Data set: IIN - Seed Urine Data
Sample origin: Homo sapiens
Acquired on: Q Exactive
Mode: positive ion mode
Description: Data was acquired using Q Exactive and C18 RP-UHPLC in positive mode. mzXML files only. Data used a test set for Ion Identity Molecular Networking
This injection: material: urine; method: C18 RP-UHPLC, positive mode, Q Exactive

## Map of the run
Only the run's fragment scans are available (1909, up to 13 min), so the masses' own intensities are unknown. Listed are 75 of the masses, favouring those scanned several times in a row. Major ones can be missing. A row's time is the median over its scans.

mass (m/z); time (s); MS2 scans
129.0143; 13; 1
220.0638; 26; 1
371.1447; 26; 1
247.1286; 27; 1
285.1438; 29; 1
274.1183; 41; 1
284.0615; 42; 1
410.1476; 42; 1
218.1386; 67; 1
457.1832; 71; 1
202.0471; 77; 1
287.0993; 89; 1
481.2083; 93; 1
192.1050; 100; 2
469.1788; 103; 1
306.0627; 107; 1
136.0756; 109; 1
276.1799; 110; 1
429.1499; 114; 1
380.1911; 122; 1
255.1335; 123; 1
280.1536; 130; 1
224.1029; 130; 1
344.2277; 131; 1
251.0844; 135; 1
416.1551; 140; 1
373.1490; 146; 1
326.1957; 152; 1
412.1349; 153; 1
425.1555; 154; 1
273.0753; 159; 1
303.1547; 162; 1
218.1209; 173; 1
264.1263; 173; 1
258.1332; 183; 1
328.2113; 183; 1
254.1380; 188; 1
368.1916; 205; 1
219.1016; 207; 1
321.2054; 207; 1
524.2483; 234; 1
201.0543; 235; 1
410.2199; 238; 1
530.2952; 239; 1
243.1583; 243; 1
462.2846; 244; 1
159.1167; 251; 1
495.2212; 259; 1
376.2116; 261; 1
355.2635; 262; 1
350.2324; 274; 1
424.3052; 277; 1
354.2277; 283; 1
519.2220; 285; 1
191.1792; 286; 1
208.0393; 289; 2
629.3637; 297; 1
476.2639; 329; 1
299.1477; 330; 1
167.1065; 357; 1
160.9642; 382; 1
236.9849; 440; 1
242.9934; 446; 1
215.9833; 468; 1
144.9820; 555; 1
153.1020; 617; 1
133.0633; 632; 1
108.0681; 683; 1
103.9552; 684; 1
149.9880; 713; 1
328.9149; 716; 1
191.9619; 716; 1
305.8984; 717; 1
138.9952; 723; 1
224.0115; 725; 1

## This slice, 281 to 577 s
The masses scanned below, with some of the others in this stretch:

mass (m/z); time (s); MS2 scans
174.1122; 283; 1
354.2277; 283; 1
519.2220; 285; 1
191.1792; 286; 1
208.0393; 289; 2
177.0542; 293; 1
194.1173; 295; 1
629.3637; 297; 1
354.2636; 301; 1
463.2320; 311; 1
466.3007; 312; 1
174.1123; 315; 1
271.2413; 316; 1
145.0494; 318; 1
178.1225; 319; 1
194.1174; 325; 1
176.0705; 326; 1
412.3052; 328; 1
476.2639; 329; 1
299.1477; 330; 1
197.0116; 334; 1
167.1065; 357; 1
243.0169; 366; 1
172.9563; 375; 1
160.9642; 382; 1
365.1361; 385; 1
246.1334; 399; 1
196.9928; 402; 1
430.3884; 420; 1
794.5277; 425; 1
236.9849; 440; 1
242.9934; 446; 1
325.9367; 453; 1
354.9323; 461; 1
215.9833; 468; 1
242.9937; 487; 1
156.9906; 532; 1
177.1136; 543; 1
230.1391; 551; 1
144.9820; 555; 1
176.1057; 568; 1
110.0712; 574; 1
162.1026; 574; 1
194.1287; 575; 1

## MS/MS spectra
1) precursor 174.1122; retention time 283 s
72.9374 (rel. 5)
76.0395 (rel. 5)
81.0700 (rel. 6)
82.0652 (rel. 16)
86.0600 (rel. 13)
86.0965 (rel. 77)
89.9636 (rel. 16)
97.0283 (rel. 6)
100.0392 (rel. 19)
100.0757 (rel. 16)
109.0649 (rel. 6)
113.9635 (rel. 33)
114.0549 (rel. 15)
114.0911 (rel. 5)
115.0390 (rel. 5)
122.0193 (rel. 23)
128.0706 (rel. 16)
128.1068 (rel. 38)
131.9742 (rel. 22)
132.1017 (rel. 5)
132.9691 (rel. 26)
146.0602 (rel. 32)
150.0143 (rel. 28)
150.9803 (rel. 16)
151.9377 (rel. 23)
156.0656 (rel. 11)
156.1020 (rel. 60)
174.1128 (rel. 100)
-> Likely formula C8H15NO3 ([M+H]+, ion C8H16NO3+).
Peak assignments: 174.1128 = C8H16NO3+ (precursor); 156.1020 = C8H14NO2+; 132.1017 = C6H14NO2+; 128.1068 = C7H14NO+; 128.0706 = C6H10NO2+; 115.0390 = C5H7O3+; 114.0911 = C6H12NO+; 114.0549 = C5H8NO2+; 109.0649 = C7H9O+; 100.0757 = C5H10NO+; 100.0392 = C4H6NO2+; 97.0283 = C5H5O2+; 86.0965 = C5H12N+; 86.0600 = C4H8NO+; 82.0652 = C5H8N+; 81.0700 = C6H9+; 76.0395 = C2H6NO2+
Candidates for C8H15NO3 [M+H]+, with the chance of each: 0.12 N-acetyl-l-leucine, CC(=O)NC(CC(C)C)C(=O)O; 0.04 N-Acetyl-allo-isoleucine, CCC(C)C(NC(C)=O)C(=O)O; 0.04 N-acetyl-d-norleucine, CCCCC(NC(C)=O)C(=O)O; 0.80 something else

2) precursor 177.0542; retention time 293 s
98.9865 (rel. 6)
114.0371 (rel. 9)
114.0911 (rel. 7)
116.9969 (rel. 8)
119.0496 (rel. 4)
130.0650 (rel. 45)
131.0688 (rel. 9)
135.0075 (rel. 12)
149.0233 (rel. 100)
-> [M+H-H2O]+ of C10H10O4; best candidate, uncertain: Monoethyl phthalate, CCOC(=O)c1ccccc1C(=O)O. The call may need more than this one scan.
Peak assignments: 149.0233 = C8H5O3+; 119.0496 = C8H7O+
Candidates for C10H10O4 [M+H-H2O]+, with the chance of each: 0.51 Monoethyl phthalate, CCOC(=O)c1ccccc1C(=O)O; 0.49 something else

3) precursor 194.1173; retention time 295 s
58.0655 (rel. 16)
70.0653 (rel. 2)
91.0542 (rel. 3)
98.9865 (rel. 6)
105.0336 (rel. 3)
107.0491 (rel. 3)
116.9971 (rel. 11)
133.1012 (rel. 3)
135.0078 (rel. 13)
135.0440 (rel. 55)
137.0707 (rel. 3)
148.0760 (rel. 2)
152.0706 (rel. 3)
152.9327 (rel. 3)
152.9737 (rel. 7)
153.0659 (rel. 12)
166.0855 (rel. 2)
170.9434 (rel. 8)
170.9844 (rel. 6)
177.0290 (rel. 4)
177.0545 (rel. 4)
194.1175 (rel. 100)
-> The ion is C11H16NO2+.
Peak assignments: 194.1175 = C11H16NO2+ (precursor); 166.0855 = C9H12NO2+; 152.0706 = C8H10NO2+; 148.0760 = C9H10NO+; 135.0440 = C8H7O2+; 133.1012 = C10H13+; 107.0491 = C7H7O+; 105.0336 = C7H5O+; 91.0542 = C7H7+; 70.0653 = C4H8N+; 58.0655 = C3H8N+

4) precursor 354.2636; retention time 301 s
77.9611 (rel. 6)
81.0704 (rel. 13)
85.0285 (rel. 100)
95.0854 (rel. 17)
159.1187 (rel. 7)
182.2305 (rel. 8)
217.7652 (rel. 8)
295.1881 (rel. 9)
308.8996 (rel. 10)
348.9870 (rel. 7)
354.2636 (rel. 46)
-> The ion is C20H36NO4+. Likely class: Fatty Acyls. A better scan would help confirm this.
Peak assignments: 354.2636 = C20H36NO4+ (precursor); 95.0854 = C7H11+; 85.0285 = C4H5O2+; 81.0704 = C6H9+

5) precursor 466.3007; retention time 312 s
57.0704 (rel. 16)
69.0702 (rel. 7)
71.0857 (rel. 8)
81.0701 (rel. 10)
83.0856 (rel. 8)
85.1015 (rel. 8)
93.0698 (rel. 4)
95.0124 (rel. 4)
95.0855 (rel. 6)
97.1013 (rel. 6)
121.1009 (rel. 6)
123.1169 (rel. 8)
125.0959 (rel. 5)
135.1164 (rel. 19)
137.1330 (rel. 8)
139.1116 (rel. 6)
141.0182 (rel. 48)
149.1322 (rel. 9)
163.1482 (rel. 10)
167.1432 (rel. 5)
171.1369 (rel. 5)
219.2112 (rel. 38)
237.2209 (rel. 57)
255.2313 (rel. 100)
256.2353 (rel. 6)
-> Likely formula C22H40O9 ([M+NH4]+, ion C22H44NO9+).
Peak assignments: 255.2313 = C16H31O2+; 237.2209 = C16H29O+; 219.2112 = C16H27+; 167.1432 = C11H19O+; 163.1482 = C12H19+; 149.1322 = C11H17+; 141.0182 = C6H5O4+; 139.1116 = C9H15O+; 137.1330 = C10H17+; 135.1164 = C10H15+; 125.0959 = C8H13O+; 123.1169 = C9H15+; 121.1009 = C9H13+; 97.1013 = C7H13+; 95.0855 = C7H11+; 95.0124 = C5H3O2+; 93.0698 = C7H9+; 85.1015 = C6H13+; 83.0856 = C6H11+; 81.0701 = C6H9+; 71.0857 = C5H11+; 69.0702 = C5H9+; 57.0704 = C4H9+

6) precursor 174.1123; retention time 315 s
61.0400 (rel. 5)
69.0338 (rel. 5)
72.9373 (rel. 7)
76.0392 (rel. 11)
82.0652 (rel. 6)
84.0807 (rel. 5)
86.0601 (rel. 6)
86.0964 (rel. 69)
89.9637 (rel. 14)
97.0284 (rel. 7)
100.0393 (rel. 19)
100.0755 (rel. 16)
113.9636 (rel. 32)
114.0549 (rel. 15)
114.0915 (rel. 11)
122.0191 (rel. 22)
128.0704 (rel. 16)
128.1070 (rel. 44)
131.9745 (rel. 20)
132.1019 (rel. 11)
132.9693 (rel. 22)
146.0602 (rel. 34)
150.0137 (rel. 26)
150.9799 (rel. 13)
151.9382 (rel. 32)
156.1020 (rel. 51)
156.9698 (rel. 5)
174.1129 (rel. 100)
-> Likely formula C8H15NO3 ([M+H]+, ion C8H16NO3+).
Peak assignments: 174.1129 = C8H16NO3+ (precursor); 156.1020 = C8H14NO2+; 132.1019 = C6H14NO2+; 128.1070 = C7H14NO+; 128.0704 = C6H10NO2+; 114.0915 = C6H12NO+; 114.0549 = C5H8NO2+; 100.0755 = C5H10NO+; 100.0393 = C4H6NO2+; 97.0284 = C5H5O2+; 86.0964 = C5H12N+; 86.0601 = C4H8NO+; 84.0807 = C5H10N+; 82.0652 = C5H8N+; 76.0392 = C2H6NO2+; 69.0338 = C4H5O+

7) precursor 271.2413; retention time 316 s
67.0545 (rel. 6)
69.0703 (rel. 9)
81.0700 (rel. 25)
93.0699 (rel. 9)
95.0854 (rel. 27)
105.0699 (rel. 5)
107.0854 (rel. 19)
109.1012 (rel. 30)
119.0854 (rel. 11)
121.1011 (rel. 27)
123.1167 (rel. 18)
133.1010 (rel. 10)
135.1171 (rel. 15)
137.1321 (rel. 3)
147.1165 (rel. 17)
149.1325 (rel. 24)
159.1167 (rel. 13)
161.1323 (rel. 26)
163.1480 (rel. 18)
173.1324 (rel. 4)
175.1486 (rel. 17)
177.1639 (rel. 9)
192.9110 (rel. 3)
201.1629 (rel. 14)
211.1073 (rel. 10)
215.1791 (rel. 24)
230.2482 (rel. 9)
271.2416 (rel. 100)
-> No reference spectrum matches. No formula scored well. Neutral losses: C4H8 to 215.1791. Fragments with one fitting formula: 173.1324 C13H17+, 163.1480 C12H19+, 161.1323 C12H17+, 159.1167 C12H15+, 149.1325 C11H17+, 147.1165 C11H15+, 137.1321 C10H17+, 135.1171 C10H15+, 133.1010 C10H13+, 123.1167 C9H15+, 121.1011 C9H13+, 119.0854 C9H11+, 109.1012 C8H13+, 107.0854 C8H11+, 105.0699 C8H9+, 95.0854 C7H11+, 93.0699 C7H9+, 81.0700 C6H9+, 69.0703 C5H9+, 67.0545 C5H7+.

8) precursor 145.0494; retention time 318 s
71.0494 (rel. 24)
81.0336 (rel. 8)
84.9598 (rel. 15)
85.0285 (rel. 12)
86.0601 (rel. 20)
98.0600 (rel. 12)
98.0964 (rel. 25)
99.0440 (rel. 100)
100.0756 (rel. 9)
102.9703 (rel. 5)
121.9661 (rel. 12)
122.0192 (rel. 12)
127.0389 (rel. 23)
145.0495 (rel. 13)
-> The ion is C6H9O4+.
Peak assignments: 145.0495 = C6H9O4+ (precursor); 127.0389 = C6H7O3+; 99.0440 = C5H7O2+; 85.0285 = C4H5O2+; 81.0336 = C5H5O+; 71.0494 = C4H7O+

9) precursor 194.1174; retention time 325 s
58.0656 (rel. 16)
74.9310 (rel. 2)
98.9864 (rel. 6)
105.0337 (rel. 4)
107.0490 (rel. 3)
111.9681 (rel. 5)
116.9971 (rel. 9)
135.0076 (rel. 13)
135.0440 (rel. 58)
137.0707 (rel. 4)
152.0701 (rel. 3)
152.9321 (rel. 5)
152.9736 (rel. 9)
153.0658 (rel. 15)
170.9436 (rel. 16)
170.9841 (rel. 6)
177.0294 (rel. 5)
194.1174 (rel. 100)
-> The ion is C11H16NO2+.
Peak assignments: 194.1174 = C11H16NO2+ (precursor); 152.0701 = C8H10NO2+; 135.0440 = C8H7O2+; 107.0490 = C7H7O+; 105.0337 = C7H5O+; 58.0656 = C3H8N+

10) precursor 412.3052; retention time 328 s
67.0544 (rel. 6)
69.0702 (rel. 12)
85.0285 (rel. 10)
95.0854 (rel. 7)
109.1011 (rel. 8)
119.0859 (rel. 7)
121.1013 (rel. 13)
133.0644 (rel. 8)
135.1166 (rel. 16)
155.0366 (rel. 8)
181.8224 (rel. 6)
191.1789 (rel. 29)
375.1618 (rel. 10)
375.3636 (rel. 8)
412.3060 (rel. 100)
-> Ion formula probably C23H42NO5+.
Peak assignments: 412.3060 = C23H42NO5+ (precursor); 191.1789 = C14H23+; 135.1166 = C10H15+; 133.0644 = C9H9O+; 121.1013 = C9H13+; 119.0859 = C9H11+; 109.1011 = C8H13+; 95.0854 = C7H11+; 85.0285 = C4H5O2+; 69.0702 = C5H9+; 67.0544 = C5H7+

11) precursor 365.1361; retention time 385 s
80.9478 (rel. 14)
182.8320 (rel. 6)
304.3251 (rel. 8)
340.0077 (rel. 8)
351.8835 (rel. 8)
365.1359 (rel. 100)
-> The ion is C20H22NaO5+. Another ion of the same compound would help confirm this.

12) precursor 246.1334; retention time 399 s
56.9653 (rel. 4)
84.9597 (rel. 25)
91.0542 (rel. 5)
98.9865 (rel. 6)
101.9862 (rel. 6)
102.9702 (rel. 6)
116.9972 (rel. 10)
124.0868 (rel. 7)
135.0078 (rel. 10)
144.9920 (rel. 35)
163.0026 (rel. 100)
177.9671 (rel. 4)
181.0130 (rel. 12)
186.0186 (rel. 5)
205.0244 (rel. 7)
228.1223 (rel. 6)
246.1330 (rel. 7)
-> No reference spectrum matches. No formula scored well. Fragments with one fitting formula: 124.0868 C6H10N3+.

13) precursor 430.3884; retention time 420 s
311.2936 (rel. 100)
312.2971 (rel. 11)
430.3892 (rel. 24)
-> The ion is C25H52NO4+. A better scan would help confirm this.
Peak assignments: 430.3892 = C25H52NO4+ (precursor); 311.2936 = C20H39O2+

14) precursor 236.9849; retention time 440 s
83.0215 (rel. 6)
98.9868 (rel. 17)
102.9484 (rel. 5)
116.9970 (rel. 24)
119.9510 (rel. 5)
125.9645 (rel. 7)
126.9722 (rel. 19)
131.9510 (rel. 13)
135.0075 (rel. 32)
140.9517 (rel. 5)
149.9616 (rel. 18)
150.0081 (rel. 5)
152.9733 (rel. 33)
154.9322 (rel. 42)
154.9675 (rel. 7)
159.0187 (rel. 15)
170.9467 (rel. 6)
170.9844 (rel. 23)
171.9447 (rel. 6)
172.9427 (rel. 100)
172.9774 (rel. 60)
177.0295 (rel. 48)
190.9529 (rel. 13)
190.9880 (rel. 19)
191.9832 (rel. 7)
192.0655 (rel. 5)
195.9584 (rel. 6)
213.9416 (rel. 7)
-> Reads as inorganic or metal-containing ion.

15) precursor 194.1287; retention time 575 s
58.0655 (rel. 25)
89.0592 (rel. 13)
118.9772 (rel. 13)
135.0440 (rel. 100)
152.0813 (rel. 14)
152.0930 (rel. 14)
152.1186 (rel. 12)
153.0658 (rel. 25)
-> Ion formula probably C10H16N3O+. Another ion of the same compound would help confirm this.

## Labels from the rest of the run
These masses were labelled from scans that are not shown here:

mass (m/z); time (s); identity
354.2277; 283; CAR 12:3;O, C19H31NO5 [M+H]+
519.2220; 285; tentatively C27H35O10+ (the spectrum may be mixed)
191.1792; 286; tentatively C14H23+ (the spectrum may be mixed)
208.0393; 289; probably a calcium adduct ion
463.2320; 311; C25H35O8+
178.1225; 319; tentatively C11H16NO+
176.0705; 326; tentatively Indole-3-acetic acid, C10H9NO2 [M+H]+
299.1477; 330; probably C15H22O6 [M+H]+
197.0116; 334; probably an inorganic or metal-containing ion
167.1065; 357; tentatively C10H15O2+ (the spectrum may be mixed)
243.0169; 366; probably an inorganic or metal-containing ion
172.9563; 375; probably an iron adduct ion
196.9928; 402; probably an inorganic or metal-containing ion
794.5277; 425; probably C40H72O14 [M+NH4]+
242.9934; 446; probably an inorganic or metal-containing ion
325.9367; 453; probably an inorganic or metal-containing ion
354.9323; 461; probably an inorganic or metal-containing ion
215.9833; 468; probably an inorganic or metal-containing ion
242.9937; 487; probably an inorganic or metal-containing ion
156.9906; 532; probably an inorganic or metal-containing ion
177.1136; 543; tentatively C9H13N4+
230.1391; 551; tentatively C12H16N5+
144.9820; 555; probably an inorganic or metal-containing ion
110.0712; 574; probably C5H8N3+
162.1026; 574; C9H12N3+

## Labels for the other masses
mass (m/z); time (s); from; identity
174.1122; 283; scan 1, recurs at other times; probably C8H15NO3 [M+H]+ (perhaps background, or a peak's tail)
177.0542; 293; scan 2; tentatively Monoethyl phthalate, C10H10O4 [M+H-H2O]+, usually a lab contaminant
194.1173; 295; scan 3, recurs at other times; C11H16NO2+ (perhaps background, or a peak's tail)
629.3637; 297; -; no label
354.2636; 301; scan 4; probably C20H36NO4+
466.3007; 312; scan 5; probably C22H40O9 [M+NH4]+
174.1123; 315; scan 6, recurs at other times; probably C8H15NO3 [M+H]+ (perhaps background, or a peak's tail)
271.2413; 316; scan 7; no label
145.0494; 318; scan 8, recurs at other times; C6H9O4+ (perhaps background, or a peak's tail)
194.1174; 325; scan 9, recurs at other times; C11H16NO2+ (perhaps background, or a peak's tail)
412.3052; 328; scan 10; tentatively C23H42NO5+
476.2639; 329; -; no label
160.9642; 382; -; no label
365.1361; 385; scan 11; probably C20H22NaO5+
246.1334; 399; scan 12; no label
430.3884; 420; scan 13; probably C25H52NO4+
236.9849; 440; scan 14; probably an inorganic or metal-containing ion
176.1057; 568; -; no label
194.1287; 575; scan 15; tentatively C10H16N3O+